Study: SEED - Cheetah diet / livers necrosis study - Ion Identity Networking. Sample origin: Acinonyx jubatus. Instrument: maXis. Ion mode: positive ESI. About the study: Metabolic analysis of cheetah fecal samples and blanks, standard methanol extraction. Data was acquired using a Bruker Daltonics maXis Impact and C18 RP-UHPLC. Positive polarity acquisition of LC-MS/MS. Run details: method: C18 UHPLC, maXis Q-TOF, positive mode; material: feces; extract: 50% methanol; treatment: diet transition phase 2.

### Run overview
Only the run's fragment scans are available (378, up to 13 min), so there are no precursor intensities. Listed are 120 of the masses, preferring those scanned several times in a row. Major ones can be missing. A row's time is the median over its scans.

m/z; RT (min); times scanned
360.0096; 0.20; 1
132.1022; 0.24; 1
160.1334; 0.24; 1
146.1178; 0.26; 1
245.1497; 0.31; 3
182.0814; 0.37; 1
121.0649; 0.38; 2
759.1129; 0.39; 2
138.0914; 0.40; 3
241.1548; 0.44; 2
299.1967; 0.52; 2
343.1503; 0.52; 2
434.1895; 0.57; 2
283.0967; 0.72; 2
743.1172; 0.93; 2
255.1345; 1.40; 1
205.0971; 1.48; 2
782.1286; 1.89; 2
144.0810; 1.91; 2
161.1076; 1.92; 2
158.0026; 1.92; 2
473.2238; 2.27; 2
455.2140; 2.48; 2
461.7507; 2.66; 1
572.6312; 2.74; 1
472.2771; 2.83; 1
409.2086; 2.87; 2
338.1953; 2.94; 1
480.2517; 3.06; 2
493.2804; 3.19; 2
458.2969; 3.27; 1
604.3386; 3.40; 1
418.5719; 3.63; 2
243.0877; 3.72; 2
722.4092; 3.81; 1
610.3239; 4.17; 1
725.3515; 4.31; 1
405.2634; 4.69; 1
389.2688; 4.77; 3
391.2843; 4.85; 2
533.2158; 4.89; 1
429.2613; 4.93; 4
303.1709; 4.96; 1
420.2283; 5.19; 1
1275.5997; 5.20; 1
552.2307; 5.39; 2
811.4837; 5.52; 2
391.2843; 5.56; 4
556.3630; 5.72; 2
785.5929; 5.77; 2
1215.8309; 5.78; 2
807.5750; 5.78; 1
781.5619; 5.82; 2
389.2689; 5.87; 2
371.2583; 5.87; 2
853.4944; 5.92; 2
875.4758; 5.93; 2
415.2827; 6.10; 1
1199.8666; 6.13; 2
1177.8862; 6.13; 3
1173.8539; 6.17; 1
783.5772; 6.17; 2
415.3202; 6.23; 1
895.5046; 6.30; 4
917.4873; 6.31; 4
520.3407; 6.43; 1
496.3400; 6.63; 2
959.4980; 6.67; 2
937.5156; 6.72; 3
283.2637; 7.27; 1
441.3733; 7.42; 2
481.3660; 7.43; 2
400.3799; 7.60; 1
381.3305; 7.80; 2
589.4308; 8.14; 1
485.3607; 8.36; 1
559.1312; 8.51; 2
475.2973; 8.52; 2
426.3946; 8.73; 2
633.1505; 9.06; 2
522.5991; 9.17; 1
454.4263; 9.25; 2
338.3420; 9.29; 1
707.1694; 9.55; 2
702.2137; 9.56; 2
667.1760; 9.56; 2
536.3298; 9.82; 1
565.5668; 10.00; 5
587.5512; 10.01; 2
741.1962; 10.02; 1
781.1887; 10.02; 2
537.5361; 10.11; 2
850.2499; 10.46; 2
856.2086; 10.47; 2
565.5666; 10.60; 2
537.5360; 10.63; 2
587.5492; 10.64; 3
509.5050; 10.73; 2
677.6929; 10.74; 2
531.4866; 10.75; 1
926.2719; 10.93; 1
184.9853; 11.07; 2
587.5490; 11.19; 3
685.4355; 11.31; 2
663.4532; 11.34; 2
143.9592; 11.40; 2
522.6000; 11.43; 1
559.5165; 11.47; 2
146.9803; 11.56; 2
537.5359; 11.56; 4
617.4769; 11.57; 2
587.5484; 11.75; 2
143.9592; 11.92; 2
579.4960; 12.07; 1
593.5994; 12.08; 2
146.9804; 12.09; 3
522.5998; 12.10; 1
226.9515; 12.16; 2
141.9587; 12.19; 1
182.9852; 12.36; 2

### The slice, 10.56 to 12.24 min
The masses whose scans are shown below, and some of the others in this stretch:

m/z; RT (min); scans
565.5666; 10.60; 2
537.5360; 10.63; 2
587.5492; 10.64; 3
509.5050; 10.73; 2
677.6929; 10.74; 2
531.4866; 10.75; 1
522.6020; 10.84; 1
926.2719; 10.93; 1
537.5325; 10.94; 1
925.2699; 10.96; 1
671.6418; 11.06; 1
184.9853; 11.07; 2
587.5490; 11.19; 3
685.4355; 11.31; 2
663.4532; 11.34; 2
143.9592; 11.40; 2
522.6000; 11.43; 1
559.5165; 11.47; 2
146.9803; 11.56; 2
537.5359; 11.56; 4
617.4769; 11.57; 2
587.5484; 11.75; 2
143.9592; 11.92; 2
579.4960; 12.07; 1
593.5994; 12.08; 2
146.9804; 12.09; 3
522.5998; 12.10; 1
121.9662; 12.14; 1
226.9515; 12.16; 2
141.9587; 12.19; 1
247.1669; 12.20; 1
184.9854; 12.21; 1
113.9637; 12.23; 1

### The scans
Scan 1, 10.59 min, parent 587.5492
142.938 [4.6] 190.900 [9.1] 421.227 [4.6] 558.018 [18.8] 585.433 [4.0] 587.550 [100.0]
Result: Composition C36H72N2NaO2+; not identified further. This ion alone may not settle the call.

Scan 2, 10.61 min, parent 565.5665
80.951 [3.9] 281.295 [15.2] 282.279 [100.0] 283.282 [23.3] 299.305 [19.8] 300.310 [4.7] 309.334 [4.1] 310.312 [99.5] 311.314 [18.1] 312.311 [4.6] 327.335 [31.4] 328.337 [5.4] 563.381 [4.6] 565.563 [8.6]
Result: Likely N-[2-(hexadecanoylamino)ethyl]octadecanamide, CCCCCCCCCCCCCCCCCC(=O)NCCNC(=O)CCCCCCCCCCCCCCC or a close isomer (C36H72N2O2, [M+H]+). Confidence 0.73. Likely class: Fatty Acyls.
Assigned peaks:
- 281.295 C18H37N2+
- 282.279 C18H36NO+
- 299.305 C18H39N2O+
- 310.312 C20H40NO+
- 565.563 precursor

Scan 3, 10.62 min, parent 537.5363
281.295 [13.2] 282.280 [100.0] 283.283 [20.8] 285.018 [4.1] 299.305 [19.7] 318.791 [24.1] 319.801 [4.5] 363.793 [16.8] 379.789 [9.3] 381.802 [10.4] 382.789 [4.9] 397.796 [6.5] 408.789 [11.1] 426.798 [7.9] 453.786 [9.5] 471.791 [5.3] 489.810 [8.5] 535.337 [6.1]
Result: [M+H]+ of C34H68N2O2; a weak lead is N-[2-(hexadecanoylamino)ethyl]hexadecanamide, CCCCCCCCCCCCCCCC(=O)NCCNC(=O)CCCCCCCCCCCCCCC or something close to it. Confidence 0.63. Likely class: Fatty Acyls.
Assigned peaks:
- 281.295 C18H37N2+
- 282.280 C18H36NO+
- 299.305 C18H39N2O+

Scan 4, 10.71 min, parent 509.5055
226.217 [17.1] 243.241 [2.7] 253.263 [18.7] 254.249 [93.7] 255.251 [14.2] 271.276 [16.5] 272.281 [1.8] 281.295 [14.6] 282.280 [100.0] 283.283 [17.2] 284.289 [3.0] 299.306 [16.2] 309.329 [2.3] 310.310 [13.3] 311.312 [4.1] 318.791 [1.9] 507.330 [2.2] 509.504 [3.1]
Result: [M+H]+ of C32H64N2O2; a weak lead is N-[2-(tetradecanoylamino)ethyl]hexadecanamide, CCCCCCCCCCCCCCCC(=O)NCCNC(=O)CCCCCCCCCCCCC or something close to it. Confidence 0.50. Likely class: Fatty Acyls.
Assigned peaks:
- 226.217 C14H28NO+
- 253.263 C16H33N2+
- 254.249 C16H32NO+
- 271.276 C16H35N2O+
- 281.295 C18H37N2+
- 282.280 C18H36NO+
- 299.306 C18H39N2O+
- 310.310 C20H40NO+ (C12H25NO lost)
- 509.504 precursor

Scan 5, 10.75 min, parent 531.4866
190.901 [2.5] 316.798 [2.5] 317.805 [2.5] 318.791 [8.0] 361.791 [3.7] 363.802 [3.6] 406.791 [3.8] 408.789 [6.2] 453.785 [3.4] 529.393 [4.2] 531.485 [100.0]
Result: Comes out with scan 4, and together they fit one molecule, C32H64N2O2, as [M+H]+ there and [M+Na]+ here. The ion is then C32H64N2NaO2+.

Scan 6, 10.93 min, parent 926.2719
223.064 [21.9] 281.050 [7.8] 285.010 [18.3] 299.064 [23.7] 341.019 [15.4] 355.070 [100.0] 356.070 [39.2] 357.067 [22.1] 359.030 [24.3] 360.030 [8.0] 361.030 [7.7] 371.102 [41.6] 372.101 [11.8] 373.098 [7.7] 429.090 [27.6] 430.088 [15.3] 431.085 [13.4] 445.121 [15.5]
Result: Likely siloxane background ion. Confidence 0.95.

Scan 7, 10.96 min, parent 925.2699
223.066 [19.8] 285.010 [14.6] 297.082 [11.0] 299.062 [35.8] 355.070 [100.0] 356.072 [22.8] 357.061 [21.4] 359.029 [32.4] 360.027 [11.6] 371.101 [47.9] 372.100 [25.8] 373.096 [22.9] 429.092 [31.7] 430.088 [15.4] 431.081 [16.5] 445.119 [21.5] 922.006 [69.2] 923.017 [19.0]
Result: Likely siloxane background ion. Confidence 0.95.

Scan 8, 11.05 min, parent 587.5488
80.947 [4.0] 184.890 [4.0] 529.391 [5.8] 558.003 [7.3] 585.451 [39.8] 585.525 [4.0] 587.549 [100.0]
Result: Likely inorganic or metal-containing ion. A better scan would help confirm this. Confidence 0.78.

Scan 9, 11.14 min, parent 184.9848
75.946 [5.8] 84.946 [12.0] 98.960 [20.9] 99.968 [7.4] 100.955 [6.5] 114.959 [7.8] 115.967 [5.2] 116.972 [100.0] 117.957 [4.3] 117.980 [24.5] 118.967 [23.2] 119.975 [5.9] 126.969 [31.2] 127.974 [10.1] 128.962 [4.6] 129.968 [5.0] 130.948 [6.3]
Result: Likely inorganic or metal-containing ion. Confidence 0.80.

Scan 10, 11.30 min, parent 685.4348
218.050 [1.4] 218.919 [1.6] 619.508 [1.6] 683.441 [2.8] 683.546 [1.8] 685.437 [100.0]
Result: Composition C42H63NaO4P+; not identified further. This ion alone may not settle the call.

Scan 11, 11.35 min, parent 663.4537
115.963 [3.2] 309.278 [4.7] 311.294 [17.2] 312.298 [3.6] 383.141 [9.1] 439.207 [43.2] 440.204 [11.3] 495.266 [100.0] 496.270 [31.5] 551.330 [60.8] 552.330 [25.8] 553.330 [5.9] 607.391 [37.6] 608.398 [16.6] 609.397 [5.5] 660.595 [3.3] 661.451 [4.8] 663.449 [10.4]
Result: C42H63O4P, seen as [M+H]+. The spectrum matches Tris(2,4-di-tert-butylphenyl)phosphate, c1(C(C)(C)C)cc(C(C)(C)C)ccc1OP(=O)(Oc1ccc(C(C)(C)C)cc1C(C)(C)C)Oc1ccc(C(C)(C)C)cc1C(C)(C)C (MSI level 2).
Assigned peaks:
- 383.141 C22H24O4P+
- 495.266 C30H40O4P+ (C12H24 lost)
- 551.330 C34H48O4P+ (C8H16 lost)
- 607.391 C38H56O4P+ (C4H8 lost)
- 608.398 C38H57O4P+•
- 663.449 precursor

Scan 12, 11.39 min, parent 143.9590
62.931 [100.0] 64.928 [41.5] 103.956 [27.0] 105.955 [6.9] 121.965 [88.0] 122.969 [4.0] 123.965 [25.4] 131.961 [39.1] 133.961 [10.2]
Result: Likely inorganic or metal-containing ion. Confidence 0.80.

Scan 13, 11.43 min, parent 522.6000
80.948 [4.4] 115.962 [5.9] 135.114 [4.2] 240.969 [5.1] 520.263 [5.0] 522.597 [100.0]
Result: Likely inorganic or metal-containing ion. Confidence 0.65.

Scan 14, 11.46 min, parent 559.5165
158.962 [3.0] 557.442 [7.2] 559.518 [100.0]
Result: Likely inorganic or metal-containing ion. A better scan would help confirm this. Confidence 0.72.

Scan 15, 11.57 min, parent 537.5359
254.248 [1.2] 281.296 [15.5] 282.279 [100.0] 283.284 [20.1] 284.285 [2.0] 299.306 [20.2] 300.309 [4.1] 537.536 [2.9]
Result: [M+H]+ of C34H68N2O2; a weak lead is N-[2-(hexadecanoylamino)ethyl]hexadecanamide, CCCCCCCCCCCCCCCC(=O)NCCNC(=O)CCCCCCCCCCCCCCC or something close to it. Confidence 0.68. Likely class: Fatty Acyls.
Assigned peaks:
- 281.296 C18H37N2+
- 282.279 C18H36NO+
- 299.306 C18H39N2O+
- 537.536 precursor

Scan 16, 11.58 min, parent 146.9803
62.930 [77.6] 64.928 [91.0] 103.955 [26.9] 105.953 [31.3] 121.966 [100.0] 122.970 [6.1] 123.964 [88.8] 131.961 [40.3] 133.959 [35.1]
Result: Likely inorganic or metal-containing ion. Confidence 0.80.

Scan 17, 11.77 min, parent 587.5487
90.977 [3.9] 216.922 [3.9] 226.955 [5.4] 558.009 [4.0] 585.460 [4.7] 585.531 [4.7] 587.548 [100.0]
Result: Likely inorganic or metal-containing ion. Confidence 0.65.

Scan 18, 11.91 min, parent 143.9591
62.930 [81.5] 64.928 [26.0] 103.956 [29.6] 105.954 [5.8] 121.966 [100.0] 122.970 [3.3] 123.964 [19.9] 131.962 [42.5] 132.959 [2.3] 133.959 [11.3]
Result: Likely inorganic or metal-containing ion. Confidence 0.80.

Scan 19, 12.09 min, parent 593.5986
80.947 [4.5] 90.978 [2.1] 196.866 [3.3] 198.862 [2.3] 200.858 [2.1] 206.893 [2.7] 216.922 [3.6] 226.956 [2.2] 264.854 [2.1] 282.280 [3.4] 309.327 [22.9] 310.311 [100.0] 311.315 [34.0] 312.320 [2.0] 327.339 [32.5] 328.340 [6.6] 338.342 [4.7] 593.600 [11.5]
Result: Best ion formula, uncertain: C38H77N2O2+. The call may need more than this one scan. Confidence 0.83.
Assigned peaks:
- 309.327 C20H41N2+
- 310.311 C20H40NO+
- 327.339 C20H43N2O+
- 338.342 C22H44NO+
- 593.600 precursor
Structure candidates for C38H76N2O2 [M+H]+, most likely first:
- CCCCCCCCCCCCCCCCCC(=O)NCCNC(=O)CCCCCCCCCCCCCCCCC (52%)
- N-(2-aminoethyl)-N-octadecanoyloctadecanamide, CCCCCCCCCCCCCCCCCC(=O)N(CCN)C(=O)CCCCCCCCCCCCCCCCC (3%)
- other (45%)

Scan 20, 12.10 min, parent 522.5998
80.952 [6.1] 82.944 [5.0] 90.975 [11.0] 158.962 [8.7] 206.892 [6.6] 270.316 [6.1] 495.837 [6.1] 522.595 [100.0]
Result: Likely inorganic or metal-containing ion. Confidence 0.65.

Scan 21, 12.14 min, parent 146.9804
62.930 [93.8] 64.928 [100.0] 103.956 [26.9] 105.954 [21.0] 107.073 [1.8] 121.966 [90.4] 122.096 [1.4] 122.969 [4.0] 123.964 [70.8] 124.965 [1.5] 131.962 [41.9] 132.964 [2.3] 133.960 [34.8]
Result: Likely inorganic or metal-containing ion. Confidence 0.80.

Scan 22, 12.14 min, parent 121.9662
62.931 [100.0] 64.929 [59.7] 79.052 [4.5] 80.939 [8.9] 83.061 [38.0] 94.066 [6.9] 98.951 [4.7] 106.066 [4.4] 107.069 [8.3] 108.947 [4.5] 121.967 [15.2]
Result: Likely inorganic or metal-containing ion. Confidence 0.80.

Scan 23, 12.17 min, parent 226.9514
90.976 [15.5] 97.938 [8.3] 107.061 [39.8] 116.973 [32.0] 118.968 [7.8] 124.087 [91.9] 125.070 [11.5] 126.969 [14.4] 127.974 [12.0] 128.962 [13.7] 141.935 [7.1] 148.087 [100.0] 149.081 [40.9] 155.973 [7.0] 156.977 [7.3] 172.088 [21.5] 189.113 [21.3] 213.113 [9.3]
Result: Likely salt cluster ion. A better scan would help confirm this. Confidence 0.78.

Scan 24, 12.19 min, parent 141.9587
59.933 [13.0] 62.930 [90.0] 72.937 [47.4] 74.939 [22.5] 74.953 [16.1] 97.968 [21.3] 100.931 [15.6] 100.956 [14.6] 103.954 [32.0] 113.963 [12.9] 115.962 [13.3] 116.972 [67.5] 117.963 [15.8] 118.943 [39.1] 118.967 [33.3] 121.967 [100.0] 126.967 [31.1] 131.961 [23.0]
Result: Likely inorganic or metal-containing ion. Confidence 0.80.

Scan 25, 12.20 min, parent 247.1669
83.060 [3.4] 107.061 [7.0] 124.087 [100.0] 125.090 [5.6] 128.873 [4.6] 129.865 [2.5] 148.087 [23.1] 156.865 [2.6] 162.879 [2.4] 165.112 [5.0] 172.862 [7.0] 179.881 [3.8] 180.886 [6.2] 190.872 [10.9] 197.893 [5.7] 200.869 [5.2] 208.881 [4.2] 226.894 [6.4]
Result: Best ion formula, uncertain: C12H19N6+. Confidence 0.66.
Assigned peaks:
- 107.061 C6H7N2+ (C6H12N4 lost)
- 124.087 C6H10N3+ (C6H9N3 lost)
- 148.087 C8H10N3+ (C4H9N3 lost)

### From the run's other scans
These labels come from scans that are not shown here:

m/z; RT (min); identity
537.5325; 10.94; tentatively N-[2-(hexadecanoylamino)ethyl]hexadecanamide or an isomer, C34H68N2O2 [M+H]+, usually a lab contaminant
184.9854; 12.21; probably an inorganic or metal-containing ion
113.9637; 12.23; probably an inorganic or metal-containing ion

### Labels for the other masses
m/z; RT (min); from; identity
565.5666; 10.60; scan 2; likely N-[2-(hexadecanoylamino)ethyl]octadecanamide or an isomer, C36H72N2O2 [M+H]+, usually a lab contaminant
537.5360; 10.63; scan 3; tentatively N-[2-(hexadecanoylamino)ethyl]hexadecanamide or an isomer, C34H68N2O2 [M+H]+, usually a lab contaminant
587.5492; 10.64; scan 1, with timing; probably [M+Na]+ of the molecule that gives 565.5666 (likely N-[2-(hexadecanoylamino)ethyl]octadecanamide or an isomer), usually a lab contaminant
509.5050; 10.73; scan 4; tentatively N-[2-(tetradecanoylamino)ethyl]hexadecanamide or an isomer, C32H64N2O2 [M+H]+, usually a lab contaminant
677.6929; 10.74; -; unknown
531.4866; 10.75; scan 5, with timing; probably [M+Na]+ of the molecule that gives 509.5050 (C32H64N2O2), usually a lab contaminant
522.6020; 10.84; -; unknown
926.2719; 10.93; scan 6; probably a siloxane background ion
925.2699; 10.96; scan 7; probably a siloxane background ion
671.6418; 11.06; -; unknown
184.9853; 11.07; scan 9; probably an inorganic or metal-containing ion
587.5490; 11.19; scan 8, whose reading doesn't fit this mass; unknown
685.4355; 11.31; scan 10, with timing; probably [M+Na]+ of the molecule that gives 663.4532 (putatively Tris(2,4-di-tert-butylphenyl)phosphate), usually a lab contaminant
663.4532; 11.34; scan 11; putatively Tris(2,4-di-tert-butylphenyl)phosphate, C42H63O4P [M+H]+, usually a lab contaminant
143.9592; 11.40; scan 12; probably an inorganic or metal-containing ion
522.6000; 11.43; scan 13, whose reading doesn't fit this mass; unknown
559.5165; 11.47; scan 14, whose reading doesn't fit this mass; unknown
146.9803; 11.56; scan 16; probably an inorganic or metal-containing ion
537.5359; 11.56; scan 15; tentatively N-[2-(hexadecanoylamino)ethyl]hexadecanamide or an isomer, C34H68N2O2 [M+H]+, usually a lab contaminant
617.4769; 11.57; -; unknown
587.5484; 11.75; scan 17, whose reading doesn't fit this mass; unknown
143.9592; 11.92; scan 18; probably an inorganic or metal-containing ion
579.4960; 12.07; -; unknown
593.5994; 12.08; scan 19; tentatively C38H77N2O2+
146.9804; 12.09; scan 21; probably an inorganic or metal-containing ion
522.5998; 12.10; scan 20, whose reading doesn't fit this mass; unknown
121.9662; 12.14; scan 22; probably an inorganic or metal-containing ion
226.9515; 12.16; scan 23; probably a salt cluster ion
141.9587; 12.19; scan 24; probably an inorganic or metal-containing ion
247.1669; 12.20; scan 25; tentatively C12H19N6+

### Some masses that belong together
- At 10.60 min, 2 masses probably come from one molecule, likely N-[2-(hexadecanoylamino)ethyl]octadecanamide or an isomer (C36H72N2O2), usually a lab contaminant: 565.5666 [M+H]+ and 587.5492 [M+Na]+.
- At 10.73 min, 2 masses probably come from one molecule, tentatively N-[2-(tetradecanoylamino)ethyl]hexadecanamide or an isomer (C32H64N2O2), usually a lab contaminant: 509.5050 [M+H]+ and 531.4866 [M+Na]+.
- At 11.34 min, 2 masses probably come from one molecule, putatively Tris(2,4-di-tert-butylphenyl)phosphate (C42H63O4P), usually a lab contaminant: 663.4532 [M+H]+ and 685.4355 [M+Na]+.